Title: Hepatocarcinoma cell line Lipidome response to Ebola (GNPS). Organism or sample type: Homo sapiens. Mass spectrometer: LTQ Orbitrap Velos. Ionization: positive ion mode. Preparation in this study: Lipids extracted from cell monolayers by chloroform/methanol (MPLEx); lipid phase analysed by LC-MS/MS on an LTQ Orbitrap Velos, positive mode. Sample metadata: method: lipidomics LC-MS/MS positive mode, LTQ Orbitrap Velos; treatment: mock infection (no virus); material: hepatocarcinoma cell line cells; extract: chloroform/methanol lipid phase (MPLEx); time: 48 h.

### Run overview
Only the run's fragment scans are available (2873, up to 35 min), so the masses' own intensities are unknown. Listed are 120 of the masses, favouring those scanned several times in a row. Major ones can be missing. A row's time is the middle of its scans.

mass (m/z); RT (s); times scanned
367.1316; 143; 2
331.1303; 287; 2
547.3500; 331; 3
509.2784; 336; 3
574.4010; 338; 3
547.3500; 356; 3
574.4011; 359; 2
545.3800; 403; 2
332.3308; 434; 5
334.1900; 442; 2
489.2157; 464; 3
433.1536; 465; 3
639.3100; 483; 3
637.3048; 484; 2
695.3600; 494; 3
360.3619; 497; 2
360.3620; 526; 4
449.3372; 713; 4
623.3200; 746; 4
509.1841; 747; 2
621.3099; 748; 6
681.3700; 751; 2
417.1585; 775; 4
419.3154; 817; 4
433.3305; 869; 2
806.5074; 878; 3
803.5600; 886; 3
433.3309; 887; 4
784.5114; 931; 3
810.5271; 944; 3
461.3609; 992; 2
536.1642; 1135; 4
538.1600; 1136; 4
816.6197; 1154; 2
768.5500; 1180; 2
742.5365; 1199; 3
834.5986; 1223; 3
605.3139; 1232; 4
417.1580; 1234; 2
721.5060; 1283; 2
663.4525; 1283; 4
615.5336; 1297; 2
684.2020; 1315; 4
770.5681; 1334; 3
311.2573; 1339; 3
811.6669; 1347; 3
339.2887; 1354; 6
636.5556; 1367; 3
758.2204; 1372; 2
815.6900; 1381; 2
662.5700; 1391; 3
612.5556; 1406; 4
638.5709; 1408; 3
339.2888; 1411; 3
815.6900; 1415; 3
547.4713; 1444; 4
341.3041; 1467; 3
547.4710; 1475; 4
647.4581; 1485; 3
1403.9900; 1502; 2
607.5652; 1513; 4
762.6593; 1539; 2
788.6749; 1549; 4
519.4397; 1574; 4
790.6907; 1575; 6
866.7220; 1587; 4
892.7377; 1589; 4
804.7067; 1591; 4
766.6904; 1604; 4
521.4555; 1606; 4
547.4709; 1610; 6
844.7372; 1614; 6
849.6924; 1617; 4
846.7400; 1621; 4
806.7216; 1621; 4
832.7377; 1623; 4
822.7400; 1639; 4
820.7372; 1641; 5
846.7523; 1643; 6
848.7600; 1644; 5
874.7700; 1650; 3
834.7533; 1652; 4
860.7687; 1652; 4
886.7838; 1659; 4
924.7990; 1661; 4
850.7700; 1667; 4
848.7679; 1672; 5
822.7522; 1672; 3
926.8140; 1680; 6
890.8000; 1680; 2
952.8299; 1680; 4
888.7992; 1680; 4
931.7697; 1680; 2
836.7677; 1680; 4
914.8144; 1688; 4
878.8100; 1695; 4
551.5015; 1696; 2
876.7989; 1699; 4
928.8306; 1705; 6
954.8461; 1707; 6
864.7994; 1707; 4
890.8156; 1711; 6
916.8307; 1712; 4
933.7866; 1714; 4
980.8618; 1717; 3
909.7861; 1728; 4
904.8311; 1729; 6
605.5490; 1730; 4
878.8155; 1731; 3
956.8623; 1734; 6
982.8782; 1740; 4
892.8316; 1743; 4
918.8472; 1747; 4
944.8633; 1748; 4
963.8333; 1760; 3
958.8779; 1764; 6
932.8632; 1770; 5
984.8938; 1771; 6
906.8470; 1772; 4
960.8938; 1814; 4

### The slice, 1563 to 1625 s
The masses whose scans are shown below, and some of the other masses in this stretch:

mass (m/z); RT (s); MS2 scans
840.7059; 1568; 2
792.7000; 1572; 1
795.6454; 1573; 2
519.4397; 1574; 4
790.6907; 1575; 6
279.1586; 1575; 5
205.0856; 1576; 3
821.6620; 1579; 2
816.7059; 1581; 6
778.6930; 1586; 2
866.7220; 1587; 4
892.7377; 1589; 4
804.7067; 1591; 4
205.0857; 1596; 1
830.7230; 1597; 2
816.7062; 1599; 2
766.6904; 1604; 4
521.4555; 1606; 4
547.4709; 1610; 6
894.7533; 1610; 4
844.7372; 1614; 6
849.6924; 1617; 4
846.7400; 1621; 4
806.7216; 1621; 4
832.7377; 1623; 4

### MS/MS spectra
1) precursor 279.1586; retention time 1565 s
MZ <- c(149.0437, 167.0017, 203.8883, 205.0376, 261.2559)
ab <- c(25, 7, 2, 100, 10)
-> The ion is C16H23O4+. A better scan would help confirm this. Some main peaks are unassigned, so the spectrum may be mixed.

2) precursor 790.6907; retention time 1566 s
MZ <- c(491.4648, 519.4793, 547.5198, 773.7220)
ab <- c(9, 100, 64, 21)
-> The ion is C49H92NO6+. A better scan would help confirm this.

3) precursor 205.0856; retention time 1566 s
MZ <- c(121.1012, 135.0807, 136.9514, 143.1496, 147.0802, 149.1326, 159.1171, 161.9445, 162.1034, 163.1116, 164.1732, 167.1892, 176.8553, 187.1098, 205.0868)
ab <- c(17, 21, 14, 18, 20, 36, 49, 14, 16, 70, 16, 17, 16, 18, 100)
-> Best ion formula, uncertain: C12H13O3+. A better scan would help confirm this.

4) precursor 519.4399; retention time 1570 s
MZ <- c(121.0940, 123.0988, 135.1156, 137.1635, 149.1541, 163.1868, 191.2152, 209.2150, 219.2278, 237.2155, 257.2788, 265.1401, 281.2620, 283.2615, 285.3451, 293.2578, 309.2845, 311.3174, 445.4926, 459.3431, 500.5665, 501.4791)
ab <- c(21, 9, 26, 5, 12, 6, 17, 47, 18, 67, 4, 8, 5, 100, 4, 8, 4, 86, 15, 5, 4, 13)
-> Best ion formula, uncertain: C33H59O4+. A better scan would help confirm this.

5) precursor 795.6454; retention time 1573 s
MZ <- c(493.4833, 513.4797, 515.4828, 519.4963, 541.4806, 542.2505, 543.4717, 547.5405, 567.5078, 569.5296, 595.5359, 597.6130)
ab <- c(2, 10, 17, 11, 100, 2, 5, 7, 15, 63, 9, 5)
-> The ion is C49H88NaO6+. A better scan would help confirm this.

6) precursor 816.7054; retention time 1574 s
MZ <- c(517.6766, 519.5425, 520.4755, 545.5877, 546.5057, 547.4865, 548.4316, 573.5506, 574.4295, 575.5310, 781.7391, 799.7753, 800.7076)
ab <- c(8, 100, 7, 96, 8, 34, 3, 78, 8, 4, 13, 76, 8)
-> Best ion formula, uncertain: C51H94NO6+.

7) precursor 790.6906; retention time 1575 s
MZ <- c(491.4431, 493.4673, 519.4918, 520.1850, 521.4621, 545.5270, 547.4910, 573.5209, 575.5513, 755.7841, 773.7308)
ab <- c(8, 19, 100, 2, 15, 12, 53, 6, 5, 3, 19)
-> Best ion formula, uncertain: C49H92NO6+. Some main peaks are unassigned, so the spectrum may be mixed.

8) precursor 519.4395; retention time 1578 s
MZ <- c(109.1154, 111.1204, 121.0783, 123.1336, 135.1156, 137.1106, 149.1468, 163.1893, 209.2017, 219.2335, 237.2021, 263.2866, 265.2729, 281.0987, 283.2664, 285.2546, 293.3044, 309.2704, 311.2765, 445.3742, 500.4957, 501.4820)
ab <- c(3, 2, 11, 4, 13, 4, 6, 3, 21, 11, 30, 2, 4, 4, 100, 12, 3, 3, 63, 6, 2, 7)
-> The ion is C33H59O4+. A better scan would help confirm this. Some main peaks are unassigned, so the spectrum may be mixed.

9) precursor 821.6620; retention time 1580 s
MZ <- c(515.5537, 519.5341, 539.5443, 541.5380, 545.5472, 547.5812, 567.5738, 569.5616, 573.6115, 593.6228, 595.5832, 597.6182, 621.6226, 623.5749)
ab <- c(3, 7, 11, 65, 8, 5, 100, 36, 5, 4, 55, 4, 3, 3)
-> The ion is C51H90NaO6+. A better scan would help confirm this.

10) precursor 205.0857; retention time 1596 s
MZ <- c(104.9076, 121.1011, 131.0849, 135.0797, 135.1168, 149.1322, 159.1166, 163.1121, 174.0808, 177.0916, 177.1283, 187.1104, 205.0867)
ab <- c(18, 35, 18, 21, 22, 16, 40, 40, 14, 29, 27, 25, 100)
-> Best ion formula, uncertain: C12H13O3+. The call may need more than this one scan.

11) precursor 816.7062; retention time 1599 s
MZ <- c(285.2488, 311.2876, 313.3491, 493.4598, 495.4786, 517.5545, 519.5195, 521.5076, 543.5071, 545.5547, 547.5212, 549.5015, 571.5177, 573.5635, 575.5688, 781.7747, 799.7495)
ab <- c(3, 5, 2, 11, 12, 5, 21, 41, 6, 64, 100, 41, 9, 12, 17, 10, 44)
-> Best ion formula, uncertain: C51H94NO6+.

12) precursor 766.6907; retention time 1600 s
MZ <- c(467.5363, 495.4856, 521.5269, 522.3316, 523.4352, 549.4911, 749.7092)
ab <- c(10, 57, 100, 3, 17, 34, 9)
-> The ion is C47H92NO6+.

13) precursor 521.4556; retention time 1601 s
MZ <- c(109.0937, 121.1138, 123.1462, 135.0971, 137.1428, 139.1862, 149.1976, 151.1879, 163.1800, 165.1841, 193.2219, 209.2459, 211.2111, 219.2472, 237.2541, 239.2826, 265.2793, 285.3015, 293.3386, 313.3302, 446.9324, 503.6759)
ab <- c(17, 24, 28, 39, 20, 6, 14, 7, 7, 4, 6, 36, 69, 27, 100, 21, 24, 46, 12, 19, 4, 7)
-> Best ion formula, uncertain: C33H61O4+. A better scan would help confirm this. Some main peaks are unassigned, so the spectrum may be mixed.

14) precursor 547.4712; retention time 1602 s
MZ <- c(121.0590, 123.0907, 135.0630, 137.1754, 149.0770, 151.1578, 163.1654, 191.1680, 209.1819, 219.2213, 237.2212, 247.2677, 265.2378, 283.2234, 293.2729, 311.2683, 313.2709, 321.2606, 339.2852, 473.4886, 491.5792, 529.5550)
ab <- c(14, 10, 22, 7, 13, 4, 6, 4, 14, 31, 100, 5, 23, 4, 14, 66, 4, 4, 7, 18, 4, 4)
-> Best ion formula, uncertain: C35H63O4+. Some main peaks are unassigned, so the spectrum may be mixed.

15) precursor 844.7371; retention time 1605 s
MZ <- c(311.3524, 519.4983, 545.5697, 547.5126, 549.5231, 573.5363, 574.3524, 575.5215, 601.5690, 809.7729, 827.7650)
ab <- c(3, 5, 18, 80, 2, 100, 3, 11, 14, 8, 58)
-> The ion is C53H98NO6+. A better scan would help confirm this.

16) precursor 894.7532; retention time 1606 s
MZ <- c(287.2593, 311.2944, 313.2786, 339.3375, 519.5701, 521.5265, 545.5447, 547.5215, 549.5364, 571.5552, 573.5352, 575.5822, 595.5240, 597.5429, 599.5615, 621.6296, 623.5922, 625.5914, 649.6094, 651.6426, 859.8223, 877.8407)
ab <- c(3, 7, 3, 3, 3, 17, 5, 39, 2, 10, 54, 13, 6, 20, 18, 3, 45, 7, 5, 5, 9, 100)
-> Best ion formula, uncertain: C57H100NO6+.

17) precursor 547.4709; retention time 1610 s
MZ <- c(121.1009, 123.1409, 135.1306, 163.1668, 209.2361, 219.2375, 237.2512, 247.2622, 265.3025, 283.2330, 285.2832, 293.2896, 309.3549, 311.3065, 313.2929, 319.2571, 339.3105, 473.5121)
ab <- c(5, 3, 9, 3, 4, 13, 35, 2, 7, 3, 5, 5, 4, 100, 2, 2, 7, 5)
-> Best ion formula, uncertain: C35H63O4+. A better scan would help confirm this. Some main peaks are unassigned, so the spectrum may be mixed.

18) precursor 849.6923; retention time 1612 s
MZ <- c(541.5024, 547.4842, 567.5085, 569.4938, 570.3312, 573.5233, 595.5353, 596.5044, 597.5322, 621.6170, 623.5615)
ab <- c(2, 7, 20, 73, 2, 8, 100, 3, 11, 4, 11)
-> Best ion formula, uncertain: C53H94NaO6+. A better scan would help confirm this.

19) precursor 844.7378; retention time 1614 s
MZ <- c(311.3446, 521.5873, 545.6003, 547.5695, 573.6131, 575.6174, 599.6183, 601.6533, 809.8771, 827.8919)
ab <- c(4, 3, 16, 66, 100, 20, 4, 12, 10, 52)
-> Best ion formula, uncertain: C53H98NO6+.

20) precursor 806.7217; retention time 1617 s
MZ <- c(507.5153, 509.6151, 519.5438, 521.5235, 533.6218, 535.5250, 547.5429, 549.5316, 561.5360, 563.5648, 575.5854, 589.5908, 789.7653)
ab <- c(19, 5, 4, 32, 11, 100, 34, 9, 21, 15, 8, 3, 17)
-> The ion is C50H96NO6+. A better scan would help confirm this.

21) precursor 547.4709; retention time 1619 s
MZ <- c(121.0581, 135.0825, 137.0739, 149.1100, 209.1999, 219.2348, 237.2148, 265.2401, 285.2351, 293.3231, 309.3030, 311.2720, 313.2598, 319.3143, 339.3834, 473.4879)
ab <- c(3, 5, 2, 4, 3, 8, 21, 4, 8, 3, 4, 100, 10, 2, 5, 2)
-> The ion is C35H63O4+. A better scan would help confirm this. Some main peaks are unassigned, so the spectrum may be mixed.

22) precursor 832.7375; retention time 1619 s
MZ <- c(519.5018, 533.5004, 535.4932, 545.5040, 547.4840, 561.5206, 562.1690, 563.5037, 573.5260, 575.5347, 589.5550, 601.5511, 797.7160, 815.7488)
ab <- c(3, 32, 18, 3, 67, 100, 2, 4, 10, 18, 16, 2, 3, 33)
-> Best ion formula, uncertain: C52H98NO6+.

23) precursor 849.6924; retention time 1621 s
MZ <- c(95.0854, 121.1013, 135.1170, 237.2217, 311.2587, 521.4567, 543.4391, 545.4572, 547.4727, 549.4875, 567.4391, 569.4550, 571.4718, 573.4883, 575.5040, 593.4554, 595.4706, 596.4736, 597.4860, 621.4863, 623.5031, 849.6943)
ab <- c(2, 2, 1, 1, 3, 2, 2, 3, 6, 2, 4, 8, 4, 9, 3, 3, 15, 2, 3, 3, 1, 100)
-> Best ion formula, uncertain: C53H94NaO6+.
Annotated peaks:
m/z 849.6943 C53H94NaO6+ precursor
m/z 621.4863 C39H66NaO4+
m/z 593.4554 C37H62NaO4+
m/z 575.5040 C37H67O4+
m/z 573.4883 C37H65O4+
m/z 547.4727 C35H63O4+
m/z 545.4572 C35H61O4+
m/z 521.4567 C33H61O4+
m/z 311.2587 C19H35O3+
m/z 237.2217 C16H29O+
m/z 135.1170 C10H15+
m/z 121.1013 C9H13+
m/z 95.0854 C7H11+

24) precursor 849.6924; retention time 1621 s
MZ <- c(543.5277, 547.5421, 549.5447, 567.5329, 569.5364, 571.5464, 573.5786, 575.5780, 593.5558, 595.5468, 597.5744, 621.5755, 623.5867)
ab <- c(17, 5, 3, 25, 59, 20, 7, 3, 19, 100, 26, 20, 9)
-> Best ion formula, uncertain: C53H94NaO6+.
Annotated peaks:
m/z 595.5468 C41H71O2+
m/z 571.5464 C39H71O2+
m/z 567.5329 C36H71O4+
m/z 547.5421 C35H72NaO2+

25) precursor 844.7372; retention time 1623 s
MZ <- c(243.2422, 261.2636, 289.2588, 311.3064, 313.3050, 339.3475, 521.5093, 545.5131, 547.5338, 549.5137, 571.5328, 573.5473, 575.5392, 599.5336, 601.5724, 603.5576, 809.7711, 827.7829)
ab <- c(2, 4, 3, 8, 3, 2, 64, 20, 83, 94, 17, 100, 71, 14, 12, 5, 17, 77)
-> Best ion formula, uncertain: C53H98NO6+. A better scan would help confirm this. Estimated probability 0.72.
Annotated peaks:
m/z 603.5576 C36H75O6+
m/z 575.5392 C38H71O3+
m/z 573.5473 C35H73O5+
m/z 571.5328 C38H69NO2+•
m/z 545.5131 C33H69O5+
m/z 521.5093 C38H65+

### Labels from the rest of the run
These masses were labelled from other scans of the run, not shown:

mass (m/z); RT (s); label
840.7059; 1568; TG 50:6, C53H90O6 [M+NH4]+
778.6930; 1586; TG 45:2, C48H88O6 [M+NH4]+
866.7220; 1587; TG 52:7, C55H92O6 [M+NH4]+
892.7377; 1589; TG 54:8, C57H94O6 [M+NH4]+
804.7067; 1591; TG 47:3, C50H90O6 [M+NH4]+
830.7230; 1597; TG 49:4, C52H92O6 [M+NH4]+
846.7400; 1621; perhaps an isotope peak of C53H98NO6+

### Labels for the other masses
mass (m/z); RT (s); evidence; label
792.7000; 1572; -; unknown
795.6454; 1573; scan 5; probably C49H88NaO6+
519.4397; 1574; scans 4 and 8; tentatively C33H59O4+
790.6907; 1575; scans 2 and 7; probably C49H92NO6+
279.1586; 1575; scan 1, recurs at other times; probably C16H23O4+ (the spectrum may be mixed) (perhaps background, or a peak's tail)
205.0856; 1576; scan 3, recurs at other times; tentatively C12H13O3+ (perhaps background, or a peak's tail)
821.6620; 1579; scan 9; probably C51H90NaO6+
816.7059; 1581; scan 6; tentatively C51H94NO6+
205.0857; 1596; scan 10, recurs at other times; tentatively C12H13O3+ (perhaps background, or a peak's tail)
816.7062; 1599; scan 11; tentatively C51H94NO6+
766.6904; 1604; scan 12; probably C47H92NO6+
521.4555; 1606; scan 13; tentatively C33H61O4+ (the spectrum may be mixed)
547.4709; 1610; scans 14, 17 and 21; tentatively C35H63O4+ (the spectrum may be mixed)
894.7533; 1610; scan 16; tentatively C57H100NO6+
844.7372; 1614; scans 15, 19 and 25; probably C53H98NO6+
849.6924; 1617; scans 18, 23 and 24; tentatively C53H94NaO6+
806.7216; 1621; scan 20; probably C50H96NO6+
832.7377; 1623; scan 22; tentatively C52H98NO6+